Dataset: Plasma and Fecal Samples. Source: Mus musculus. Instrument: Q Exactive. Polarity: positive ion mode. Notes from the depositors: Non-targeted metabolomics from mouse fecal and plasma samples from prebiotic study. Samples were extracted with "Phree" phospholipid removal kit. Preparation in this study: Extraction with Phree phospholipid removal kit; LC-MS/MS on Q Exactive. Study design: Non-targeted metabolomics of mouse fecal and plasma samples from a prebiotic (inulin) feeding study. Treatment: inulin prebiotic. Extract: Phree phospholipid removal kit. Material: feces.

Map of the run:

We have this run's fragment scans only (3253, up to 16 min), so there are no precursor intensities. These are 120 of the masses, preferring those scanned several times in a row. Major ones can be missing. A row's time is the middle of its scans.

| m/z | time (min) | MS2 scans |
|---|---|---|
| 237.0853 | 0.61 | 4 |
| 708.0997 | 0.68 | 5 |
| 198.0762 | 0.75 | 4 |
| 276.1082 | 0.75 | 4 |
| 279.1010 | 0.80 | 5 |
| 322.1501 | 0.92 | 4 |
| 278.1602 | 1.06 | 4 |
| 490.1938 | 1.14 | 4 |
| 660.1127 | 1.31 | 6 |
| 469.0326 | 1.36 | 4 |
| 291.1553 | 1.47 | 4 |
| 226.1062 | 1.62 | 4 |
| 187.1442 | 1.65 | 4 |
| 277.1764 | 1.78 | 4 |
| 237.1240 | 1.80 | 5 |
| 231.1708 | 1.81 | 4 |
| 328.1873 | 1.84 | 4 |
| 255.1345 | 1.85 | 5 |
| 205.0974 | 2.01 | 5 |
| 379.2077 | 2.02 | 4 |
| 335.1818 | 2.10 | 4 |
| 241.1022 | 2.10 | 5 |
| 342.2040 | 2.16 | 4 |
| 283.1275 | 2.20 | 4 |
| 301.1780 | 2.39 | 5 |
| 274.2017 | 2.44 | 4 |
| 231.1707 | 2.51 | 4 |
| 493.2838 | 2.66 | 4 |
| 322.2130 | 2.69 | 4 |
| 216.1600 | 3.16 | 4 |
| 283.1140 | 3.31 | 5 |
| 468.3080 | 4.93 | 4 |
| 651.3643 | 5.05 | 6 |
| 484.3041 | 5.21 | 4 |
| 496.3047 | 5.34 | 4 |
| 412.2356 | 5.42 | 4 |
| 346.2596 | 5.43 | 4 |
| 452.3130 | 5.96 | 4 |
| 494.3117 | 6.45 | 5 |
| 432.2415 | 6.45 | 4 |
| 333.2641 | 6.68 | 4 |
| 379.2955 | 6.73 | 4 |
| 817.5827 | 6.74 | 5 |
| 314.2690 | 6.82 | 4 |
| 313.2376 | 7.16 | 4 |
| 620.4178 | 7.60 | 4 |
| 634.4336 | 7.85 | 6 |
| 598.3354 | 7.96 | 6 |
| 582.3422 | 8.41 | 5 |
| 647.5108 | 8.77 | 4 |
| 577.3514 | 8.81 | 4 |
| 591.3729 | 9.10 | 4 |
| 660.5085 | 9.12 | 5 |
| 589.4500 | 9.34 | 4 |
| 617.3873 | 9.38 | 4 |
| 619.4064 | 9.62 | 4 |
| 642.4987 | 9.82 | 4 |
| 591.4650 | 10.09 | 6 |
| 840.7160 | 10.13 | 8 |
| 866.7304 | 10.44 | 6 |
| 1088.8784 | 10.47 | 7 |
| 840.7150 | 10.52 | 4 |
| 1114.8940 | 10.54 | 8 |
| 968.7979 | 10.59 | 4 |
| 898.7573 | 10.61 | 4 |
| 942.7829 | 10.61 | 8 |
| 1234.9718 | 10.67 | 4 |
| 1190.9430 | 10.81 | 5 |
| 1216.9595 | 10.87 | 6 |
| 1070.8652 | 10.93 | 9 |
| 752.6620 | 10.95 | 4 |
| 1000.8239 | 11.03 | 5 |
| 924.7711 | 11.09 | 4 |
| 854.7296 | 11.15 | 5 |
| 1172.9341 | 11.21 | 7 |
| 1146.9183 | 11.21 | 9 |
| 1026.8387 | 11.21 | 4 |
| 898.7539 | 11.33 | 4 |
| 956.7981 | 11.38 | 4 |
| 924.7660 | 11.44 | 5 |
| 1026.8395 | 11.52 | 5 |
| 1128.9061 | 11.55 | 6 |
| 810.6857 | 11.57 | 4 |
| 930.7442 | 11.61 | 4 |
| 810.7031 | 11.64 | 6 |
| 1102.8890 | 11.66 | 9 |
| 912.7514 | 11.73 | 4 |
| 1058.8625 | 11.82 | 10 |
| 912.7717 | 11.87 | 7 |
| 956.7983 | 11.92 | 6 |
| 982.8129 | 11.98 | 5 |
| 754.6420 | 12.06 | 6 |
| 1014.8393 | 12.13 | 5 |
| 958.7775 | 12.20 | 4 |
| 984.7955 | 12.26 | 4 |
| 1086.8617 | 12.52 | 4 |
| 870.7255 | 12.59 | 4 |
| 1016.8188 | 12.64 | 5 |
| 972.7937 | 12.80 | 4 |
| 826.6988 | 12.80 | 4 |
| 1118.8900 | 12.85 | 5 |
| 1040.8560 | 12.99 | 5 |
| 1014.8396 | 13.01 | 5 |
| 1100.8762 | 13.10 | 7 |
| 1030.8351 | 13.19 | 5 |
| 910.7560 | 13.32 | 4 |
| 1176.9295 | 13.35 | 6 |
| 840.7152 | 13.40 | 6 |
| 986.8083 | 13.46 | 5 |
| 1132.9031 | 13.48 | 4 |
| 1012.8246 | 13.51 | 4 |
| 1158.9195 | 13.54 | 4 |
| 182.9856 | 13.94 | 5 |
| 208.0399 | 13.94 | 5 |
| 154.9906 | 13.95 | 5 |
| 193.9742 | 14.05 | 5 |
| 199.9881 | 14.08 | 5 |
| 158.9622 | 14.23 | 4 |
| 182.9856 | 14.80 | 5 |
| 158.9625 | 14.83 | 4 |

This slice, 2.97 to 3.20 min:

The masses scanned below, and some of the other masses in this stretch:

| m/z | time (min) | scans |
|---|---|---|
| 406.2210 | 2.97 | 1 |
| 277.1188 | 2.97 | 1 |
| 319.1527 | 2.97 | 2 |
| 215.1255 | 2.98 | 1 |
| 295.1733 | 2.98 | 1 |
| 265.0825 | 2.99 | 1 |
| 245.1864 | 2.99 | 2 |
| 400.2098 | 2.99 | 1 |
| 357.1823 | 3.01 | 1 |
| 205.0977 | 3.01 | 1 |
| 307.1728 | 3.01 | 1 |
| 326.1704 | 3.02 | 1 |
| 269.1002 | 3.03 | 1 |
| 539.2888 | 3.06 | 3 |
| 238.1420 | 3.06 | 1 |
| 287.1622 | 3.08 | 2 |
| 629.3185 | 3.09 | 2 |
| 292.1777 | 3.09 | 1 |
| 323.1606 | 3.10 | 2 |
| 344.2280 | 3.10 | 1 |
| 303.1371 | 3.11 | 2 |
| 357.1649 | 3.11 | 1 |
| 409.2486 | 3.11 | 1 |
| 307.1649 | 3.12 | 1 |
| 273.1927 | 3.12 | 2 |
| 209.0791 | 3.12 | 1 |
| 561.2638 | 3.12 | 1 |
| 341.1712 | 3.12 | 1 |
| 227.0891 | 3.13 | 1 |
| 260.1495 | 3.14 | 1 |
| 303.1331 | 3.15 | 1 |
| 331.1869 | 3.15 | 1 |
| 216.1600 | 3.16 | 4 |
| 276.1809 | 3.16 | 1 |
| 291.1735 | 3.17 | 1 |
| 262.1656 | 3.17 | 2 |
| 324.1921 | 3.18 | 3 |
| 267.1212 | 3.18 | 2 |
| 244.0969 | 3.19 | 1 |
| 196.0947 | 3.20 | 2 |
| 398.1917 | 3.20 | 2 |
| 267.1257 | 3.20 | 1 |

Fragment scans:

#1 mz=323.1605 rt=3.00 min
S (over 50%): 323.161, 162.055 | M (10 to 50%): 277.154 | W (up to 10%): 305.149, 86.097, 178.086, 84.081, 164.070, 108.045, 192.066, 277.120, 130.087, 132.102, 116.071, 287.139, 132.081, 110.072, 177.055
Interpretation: Ion C16H23N2O5+, likely [M+H]+ of C16H22N2O5; structure open.
Annotated peaks: 323.161 precursor; 305.149 C16H21N2O4+ (loss of H2O); 277.154 C15H21N2O3+ (loss of CH2O2); 277.120 C14H17N2O4+ (loss of C2H6O); 192.066 C10H10NO3+; 178.086 C10H12NO2+; 164.070 C9H10NO2+; 162.055 C9H8NO2+; 132.102 C6H14NO2+; 130.087 C6H12NO2+; 116.071 C5H10NO2+; 108.045 C6H6NO+; 86.097 C5H12N+; 84.081 C5H10N+

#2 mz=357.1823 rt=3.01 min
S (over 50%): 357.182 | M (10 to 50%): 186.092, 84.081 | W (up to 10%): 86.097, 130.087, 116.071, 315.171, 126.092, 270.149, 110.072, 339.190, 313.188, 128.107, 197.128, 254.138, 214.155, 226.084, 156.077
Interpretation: Ion C20H25N2O4+, likely [M+H]+ of C20H24N2O4; structure open.
Annotated peaks: 357.182 precursor; 315.171 C18H23N2O3+ (loss of C2H2O); 270.149 C17H20NO2+ (loss of C3H5NO2); 197.128 C10H17N2O2+; 186.092 C12H12NO+; 130.087 C6H12NO2+; 128.107 C7H14NO+; 126.092 C7H12NO+; 116.071 C5H10NO2+; 86.097 C5H12N+; 84.081 C5H10N+

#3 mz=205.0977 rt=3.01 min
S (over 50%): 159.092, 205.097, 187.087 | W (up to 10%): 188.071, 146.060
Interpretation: Ion formula C11H13N2O2+; adduct and structure open.
Annotated peaks: 205.097 precursor; 187.087 C11H11N2O+ (loss of H2O); 159.092 C10H11N2+ (loss of CH2O2)

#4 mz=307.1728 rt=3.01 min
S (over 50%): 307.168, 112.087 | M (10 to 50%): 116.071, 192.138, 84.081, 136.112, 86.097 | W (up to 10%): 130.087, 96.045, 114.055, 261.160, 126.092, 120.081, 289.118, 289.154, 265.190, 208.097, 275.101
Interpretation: Small ions: 136.112 C9H14N+, 130.087 C6H12NO2+, 126.092 C7H12NO+, 120.081 C8H10N+, 116.071 C5H10NO2+, 114.055 C5H8NO2+, 96.045 C5H6NO+, 86.097 C5H12N+, 84.081 C5H10N+. Possible markers: 84.081 (lysine or pipecolate immonium). Formula: undetermined. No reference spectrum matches.

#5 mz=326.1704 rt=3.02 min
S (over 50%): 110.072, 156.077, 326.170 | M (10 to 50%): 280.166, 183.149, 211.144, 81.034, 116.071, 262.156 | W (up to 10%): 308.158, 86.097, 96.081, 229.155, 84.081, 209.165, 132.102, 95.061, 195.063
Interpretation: Ion C15H24N3O5+, likely [M+H]+ of C15H23N3O5; structure open. Class: Carboxylic acids and derivatives.
Annotated peaks: 326.170 precursor; 280.166 C14H22N3O3+ (loss of CH2O2); 262.156 C14H20N3O2+ (loss of CH2O2 + H2O); 229.155 C11H21N2O3+ (loss of C4H3NO2); 211.144 C11H19N2O2+; 209.165 C12H21N2O+; 183.149 C10H19N2O+; 156.077 C6H10N3O2+; 132.102 C6H14NO2+; 116.071 C5H10NO2+; 110.072 C5H8N3+; 96.081 C6H10N+; 95.061 C5H7N2+; 86.097 C5H12N+; 84.081 C5H10N+; 81.034 C5H5O+
Candidates for C15H23N3O5 [M+H]+, with the chance of each: O=C(O)CCCCCCCC(=O)NC(Cc1cnc[nH]1)C(=O)O (in silico) 0.19; none of these 0.81

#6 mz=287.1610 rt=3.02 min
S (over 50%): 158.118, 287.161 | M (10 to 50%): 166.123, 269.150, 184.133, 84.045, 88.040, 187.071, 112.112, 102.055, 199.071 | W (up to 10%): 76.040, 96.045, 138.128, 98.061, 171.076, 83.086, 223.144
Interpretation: Ion formula C13H23N2O5+; adduct and structure open. Class: Carboxylic acids and derivatives.
Annotated peaks: 287.161 precursor; 269.150 C13H21N2O4+ (loss of H2O); 199.071 C8H11N2O4+ (loss of C5H12O); 187.071 C7H11N2O4+; 184.133 C10H18NO2+; 171.076 C7H11N2O3+; 166.123 C10H16NO+; 158.118 C8H16NO2+; 138.128 C9H16N+; 112.112 C7H14N+; 102.055 C4H8NO2+; 98.061 C5H8NO+; 96.045 C5H6NO+; 88.040 C3H6NO2+; 84.045 C4H6NO+; 76.040 C2H6NO2+

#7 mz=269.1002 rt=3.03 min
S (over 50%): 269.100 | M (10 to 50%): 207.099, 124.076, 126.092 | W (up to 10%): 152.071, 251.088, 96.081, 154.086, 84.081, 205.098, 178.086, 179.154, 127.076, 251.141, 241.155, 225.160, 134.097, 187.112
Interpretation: Small ions: 134.097 C9H12N+, 127.076 C7H11O2+, 126.092 C7H12NO+, 124.076 C7H10NO+, 96.081 C6H10N+, 84.081 C5H10N+. Possible markers: 84.081 (lysine or pipecolate immonium). Formula: undetermined. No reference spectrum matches.

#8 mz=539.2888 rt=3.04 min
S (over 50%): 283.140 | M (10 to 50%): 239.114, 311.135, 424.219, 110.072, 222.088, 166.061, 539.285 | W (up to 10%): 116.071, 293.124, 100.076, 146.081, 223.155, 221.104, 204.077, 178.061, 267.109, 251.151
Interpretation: Small ions: 146.081 C6H12NO3+, 116.071 C5H10NO2+, 100.076 C5H10NO+. Formula: undetermined. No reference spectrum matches.

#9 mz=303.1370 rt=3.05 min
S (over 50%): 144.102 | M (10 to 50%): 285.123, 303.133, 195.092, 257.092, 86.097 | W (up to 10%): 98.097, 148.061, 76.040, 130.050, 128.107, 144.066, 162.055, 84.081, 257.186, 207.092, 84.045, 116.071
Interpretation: Small ions: 144.066 C6H10NO3+, 130.050 C5H8NO3+, 128.107 C7H14NO+, 98.097 C6H12N+, 86.097 C5H12N+, 76.040 C2H6NO2+. Formula: undetermined. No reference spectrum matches.

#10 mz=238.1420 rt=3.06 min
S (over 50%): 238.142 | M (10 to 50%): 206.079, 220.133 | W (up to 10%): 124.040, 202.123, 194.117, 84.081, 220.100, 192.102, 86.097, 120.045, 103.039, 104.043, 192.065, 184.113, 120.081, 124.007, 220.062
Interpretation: Ion formula C11H21NNaO3+; adduct and structure open. This ion alone may not settle the call.

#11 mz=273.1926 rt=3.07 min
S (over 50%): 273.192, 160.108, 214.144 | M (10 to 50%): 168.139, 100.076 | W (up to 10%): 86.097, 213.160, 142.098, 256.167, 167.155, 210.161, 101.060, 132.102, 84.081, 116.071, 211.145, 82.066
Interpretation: Ion C12H25N4O3+, likely [M+H]+ of C12H24N4O3; structure open. Class: Carboxylic acids and derivatives.
Annotated peaks: 273.192 precursor; 256.167 C12H22N3O3+ (loss of NH3); 214.144 C11H20NO3+ (loss of CH5N3); 213.160 C11H21N2O2+ (loss of CH4N2O); 210.161 C11H20N3O+ (loss of CH5NO2); 168.139 C10H18NO+; 167.155 C10H19N2+; 160.108 C6H14N3O2+; 142.098 C6H12N3O+; 100.076 C5H10NO+; 86.097 C5H12N+
Candidates for C12H24N4O3 [M+H]+, with the chance of each: CCC(C)C(NC(=O)CCCCNC(=N)N)C(=O)O (in silico) 0.18; CC(C)CC(NC(=O)CCCCNC(=N)N)C(=O)O (in silico) 0.04; none of these 0.78

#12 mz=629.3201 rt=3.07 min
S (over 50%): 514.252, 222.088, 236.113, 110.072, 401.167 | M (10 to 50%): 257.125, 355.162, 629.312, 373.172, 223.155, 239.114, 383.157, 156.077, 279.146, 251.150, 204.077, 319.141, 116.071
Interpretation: Small ions: 156.077 C6H10N3O2+, 116.071 C5H10NO2+. Formula: undetermined. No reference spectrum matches.

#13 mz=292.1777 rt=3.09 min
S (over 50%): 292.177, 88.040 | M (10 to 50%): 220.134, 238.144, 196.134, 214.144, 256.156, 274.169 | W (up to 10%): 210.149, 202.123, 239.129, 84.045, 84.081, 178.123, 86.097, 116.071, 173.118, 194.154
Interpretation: Ion C13H27N2O3S+, likely [M+H]+ of C13H26N2O3S; structure open. The selected precursor is its M+1 isotope peak.

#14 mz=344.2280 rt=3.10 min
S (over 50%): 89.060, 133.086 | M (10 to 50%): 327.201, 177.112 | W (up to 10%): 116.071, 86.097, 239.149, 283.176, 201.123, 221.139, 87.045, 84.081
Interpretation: Best structure, with high confidence: heptaethylene glycol, OCCOCCOCCOCCOCCOCCOCCO (C14H30O8, [M+NH4]+). Class: Organooxygen compounds.
Annotated peaks: 327.201 C14H31O8+ (loss of NH3); 239.149 C10H23O6+ (*OCCOCCOCCOCCOCCO); 177.112 C8H17O4+ (*CCOCCOCCOCCO); 133.086 C6H13O3+ (*CCOCCOCCO); 89.060 C4H9O2+ (*CCOCCO)
Candidates for C14H30O8 [M+NH4]+, with the chance of each: heptaethylene glycol, OCCOCCOCCOCCOCCOCCOCCO 0.95; none of these 0.05

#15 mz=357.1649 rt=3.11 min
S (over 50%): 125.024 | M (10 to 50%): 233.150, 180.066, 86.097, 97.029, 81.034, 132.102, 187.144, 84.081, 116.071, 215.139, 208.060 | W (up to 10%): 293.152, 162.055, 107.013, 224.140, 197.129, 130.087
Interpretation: Formula candidates: C16H25N2O7+, score 0.73. Top candidate: [M+H]+ of C16H24N2O7. Under C16H25N2O7+: assigned ions: 293.152 C15H21N2O4+, 233.150 C10H21N2O4+, 215.139 C10H19N2O3+, 208.060 C10H10NO4+, 197.129 C10H17N2O2+, 187.144 C9H19N2O2+, 180.066 C9H10NO3+, 162.055 C9H8NO2+, 132.102 C6H14NO2+, 130.087 C6H12NO2+, 125.024 C6H5O3+, 116.071 C5H10NO2+, 97.029 C5H5O2+, 86.097 C5H12N+, 84.081 C5H10N+, 81.034 C5H5O+. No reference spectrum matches.

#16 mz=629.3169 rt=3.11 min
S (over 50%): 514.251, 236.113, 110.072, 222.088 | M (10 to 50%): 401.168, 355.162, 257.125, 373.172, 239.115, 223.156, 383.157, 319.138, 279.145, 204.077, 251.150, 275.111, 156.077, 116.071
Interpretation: Ion C27H45N6O11+, likely [M+H]+ of C27H44N6O11; structure open. Class: Carboxylic acids and derivatives.
Annotated peaks: 514.251 C22H36N5O9+; 401.168 C16H25N4O8+; 275.111 C8H15N6O5+; 239.115 C10H15N4O3+; 236.113 C9H18NO6+; 223.156 C11H19N4O+; 222.088 C10H12N3O3+; 204.077 C10H10N3O2+; 156.077 C6H10N3O2+; 116.071 C5H10NO2+; 110.072 C5H8N3+
Candidates for C27H44N6O11 [M+H]+, with the chance of each: CCC(C)C(NC(=O)C(Cc1cnc[nH]1)NC(=O)C(NCC(=O)C(O)C(O)C(O)CO)C(C)O)C(=O)N1CCCC1C(=O)O (in silico) 0.15; none of these 0.85

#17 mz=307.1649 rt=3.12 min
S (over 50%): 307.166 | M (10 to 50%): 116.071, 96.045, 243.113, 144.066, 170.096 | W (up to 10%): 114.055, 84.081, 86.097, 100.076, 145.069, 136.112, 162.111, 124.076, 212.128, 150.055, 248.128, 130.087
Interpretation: Tentative composition C16H23N2O4+. A better scan would help confirm this.
Annotated peaks: 307.166 precursor; 248.128 C14H18NO3+ (loss of C2H5NO); 243.113 C14H15N2O2+; 212.128 C11H18NO3+ (loss of C5H5NO); 170.096 C12H12N+; 150.055 C8H8NO2+; 144.066 C6H10NO3+; 136.112 C9H14N+; 130.087 C6H12NO2+; 124.076 C7H10NO+; 116.071 C5H10NO2+; 114.055 C5H8NO2+; 100.076 C5H10NO+; 96.045 C5H6NO+; 86.097 C5H12N+; 84.081 C5H10N+

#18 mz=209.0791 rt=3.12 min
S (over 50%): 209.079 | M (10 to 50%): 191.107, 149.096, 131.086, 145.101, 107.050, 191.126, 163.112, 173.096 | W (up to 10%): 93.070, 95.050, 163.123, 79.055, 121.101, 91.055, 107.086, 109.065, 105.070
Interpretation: Small ions: 131.086 C10H11+, 109.065 C7H9O+, 107.086 C8H11+, 95.050 C6H7O+, 93.070 C7H9+, 79.055 C6H7+. Formula: undetermined. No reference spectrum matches.

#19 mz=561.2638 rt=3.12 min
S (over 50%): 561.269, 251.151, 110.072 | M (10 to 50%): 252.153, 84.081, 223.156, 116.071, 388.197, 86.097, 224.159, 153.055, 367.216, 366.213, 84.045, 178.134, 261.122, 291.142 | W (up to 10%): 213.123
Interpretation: Small ions: 116.071 C5H10NO2+, 110.072 C5H8N3+, 86.097 C5H12N+, 84.081 C5H10N+, 84.045 C4H6NO+. Possible markers: 110.072 (histidine immonium), 86.097 (leucine or isoleucine immonium), 84.081 (lysine or pipecolate immonium). Formula candidates: C21H37N8O10+, score 0.09. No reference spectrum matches.

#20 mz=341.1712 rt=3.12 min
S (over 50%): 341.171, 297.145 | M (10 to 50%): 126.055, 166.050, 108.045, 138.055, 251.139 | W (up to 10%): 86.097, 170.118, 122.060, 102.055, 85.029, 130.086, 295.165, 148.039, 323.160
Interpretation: Likely metal adduct ion.

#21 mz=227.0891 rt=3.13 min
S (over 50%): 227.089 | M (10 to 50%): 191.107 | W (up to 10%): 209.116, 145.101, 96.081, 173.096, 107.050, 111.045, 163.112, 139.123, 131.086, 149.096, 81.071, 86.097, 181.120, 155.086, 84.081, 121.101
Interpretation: Small ions: 155.086 C12H11+, 96.081 C6H10N+, 84.081 C5H10N+, 81.071 C6H9+. Formula: undetermined. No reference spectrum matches.

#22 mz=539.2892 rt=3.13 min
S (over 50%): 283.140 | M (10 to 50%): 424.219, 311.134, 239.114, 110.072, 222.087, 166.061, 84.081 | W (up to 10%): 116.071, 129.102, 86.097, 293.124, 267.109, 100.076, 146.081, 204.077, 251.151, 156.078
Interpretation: Small ions: 146.081 C6H12NO3+, 129.102 C6H13N2O+, 116.071 C5H10NO2+, 100.076 C5H10NO+, 86.097 C5H12N+, 84.081 C5H10N+. Formula: undetermined. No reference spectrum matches.

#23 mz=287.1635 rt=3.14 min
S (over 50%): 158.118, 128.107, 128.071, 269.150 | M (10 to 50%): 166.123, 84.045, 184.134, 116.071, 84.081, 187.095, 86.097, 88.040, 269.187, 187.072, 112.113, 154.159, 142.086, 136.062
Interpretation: Small ions: 154.159 C10H20N+, 136.062 C5H6N5+, 128.107 C7H14NO+, 112.113 C7H14N+, 86.097 C5H12N+, 84.081 C5H10N+, 84.045 C4H6NO+. Possible markers: 136.062 (protonated adenine), 86.097 (leucine or isoleucine immonium), 84.081 (lysine or pipecolate immonium). Formula: undetermined. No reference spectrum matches.

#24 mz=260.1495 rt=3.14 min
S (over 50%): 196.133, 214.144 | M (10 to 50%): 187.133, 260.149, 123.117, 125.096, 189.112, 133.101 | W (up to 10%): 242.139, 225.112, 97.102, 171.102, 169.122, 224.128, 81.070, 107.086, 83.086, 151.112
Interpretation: Ion C12H22NO5+, likely [M+H]+ of C12H21NO5; structure open.
Annotated peaks: 260.149 precursor; 242.139 C12H20NO4+ (loss of H2O); 225.112 C12H17O4+ (loss of H2O + NH3); 224.128 C12H18NO3+ (loss of 2 H2O); 214.144 C11H20NO3+ (loss of CH2O2); 196.133 C11H18NO2+ (loss of CH2O2 + H2O); 189.112 C9H17O4+ (loss of C3H5NO); 187.133 C10H19O3+ (loss of C2H3NO2); 171.102 C9H15O3+ (loss of C3H7NO2); 169.122 C10H17O2+ (loss of C2H5NO3); 151.112 C10H15O+; 133.101 C10H13+; 125.096 C8H13O+; 123.117 C9H15+; 107.086 C8H11+; 97.102 C7H13+; 83.086 C6H11+; 81.070 C6H9+

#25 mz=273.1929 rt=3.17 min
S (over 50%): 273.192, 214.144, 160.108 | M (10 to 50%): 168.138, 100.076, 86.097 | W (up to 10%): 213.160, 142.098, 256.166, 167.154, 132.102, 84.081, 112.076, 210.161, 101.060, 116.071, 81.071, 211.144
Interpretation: Ion C12H25N4O3+, likely [M+H]+ of C12H24N4O3; structure open.
Annotated peaks: 273.192 precursor; 256.166 C12H22N3O3+ (loss of NH3); 214.144 C11H20NO3+ (loss of CH5N3); 213.160 C11H21N2O2+ (loss of CH4N2O); 210.161 C11H20N3O+ (loss of CH5NO2); 168.138 C10H18NO+; 167.154 C10H19N2+; 160.108 C6H14N3O2+; 142.098 C6H12N3O+; 132.102 C6H14NO2+; 112.076 C6H10NO+; 101.060 C5H9O2+; 100.076 C5H10NO+; 86.097 C5H12N+; 84.081 C5H10N+
Candidates for C12H24N4O3 [M+H]+, with the chance of each: CCC(C)C(NC(=O)CCCCNC(=N)N)C(=O)O (in silico) 0.18; CC(C)CC(NC(=O)CCCCNC(=N)N)C(=O)O (in silico) 0.04; none of these 0.78

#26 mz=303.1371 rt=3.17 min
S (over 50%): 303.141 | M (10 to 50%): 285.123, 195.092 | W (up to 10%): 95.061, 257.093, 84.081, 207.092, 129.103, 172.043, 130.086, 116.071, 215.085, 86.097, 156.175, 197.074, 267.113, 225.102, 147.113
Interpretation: Small ions: 156.175 C10H22N+, 129.103 C6H13N2O+, 116.071 C5H10NO2+, 95.061 C5H7N2+, 86.097 C5H12N+, 84.081 C5H10N+. Formula: undetermined. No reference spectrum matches.

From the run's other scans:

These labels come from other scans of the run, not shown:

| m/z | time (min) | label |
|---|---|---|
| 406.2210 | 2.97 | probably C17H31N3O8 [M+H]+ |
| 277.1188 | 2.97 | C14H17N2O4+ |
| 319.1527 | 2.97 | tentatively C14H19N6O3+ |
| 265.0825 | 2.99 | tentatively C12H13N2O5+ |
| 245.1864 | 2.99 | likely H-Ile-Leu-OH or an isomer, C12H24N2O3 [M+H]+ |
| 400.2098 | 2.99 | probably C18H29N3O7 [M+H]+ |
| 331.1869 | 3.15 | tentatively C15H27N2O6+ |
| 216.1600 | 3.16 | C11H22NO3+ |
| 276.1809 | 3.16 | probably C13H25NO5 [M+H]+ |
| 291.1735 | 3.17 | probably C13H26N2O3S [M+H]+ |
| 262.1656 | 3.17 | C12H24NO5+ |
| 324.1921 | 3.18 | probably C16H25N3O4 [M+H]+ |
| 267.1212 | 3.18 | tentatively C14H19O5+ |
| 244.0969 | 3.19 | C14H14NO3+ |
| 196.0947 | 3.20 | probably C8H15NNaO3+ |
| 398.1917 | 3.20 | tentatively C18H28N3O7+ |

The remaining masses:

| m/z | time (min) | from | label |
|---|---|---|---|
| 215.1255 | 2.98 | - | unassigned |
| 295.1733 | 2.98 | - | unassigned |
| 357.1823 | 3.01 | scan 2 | probably C20H24N2O4 [M+H]+ |
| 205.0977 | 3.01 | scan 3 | C11H13N2O2+ |
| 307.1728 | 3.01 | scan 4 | unassigned |
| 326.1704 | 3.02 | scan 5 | probably C15H23N3O5 [M+H]+ |
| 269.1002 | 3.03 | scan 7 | unassigned |
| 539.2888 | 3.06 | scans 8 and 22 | unassigned |
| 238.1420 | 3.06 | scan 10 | probably C11H21NNaO3+ |
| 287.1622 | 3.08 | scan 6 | C13H23N2O5+ |
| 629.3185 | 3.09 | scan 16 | probably C27H44N6O11 [M+H]+ |
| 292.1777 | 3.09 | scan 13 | perhaps an isotope peak of C13H27N2O3S+ |
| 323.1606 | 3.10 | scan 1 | probably C16H22N2O5 [M+H]+ |
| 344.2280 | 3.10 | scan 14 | heptaethylene glycol, C14H30O8 [M+NH4]+, usually a lab contaminant |
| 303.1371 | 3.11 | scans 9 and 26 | unassigned |
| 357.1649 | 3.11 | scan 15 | unassigned |
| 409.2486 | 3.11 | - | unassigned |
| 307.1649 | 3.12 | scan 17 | tentatively C16H23N2O4+ |
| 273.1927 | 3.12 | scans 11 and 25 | probably C12H24N4O3 [M+H]+ |
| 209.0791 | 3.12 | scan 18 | unassigned |
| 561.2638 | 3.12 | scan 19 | unassigned |
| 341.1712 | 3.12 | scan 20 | probably a metal adduct ion |
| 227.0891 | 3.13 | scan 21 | unassigned |
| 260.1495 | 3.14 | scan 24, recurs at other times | probably C12H21NO5 [M+H]+ (perhaps background, or a peak's tail) |
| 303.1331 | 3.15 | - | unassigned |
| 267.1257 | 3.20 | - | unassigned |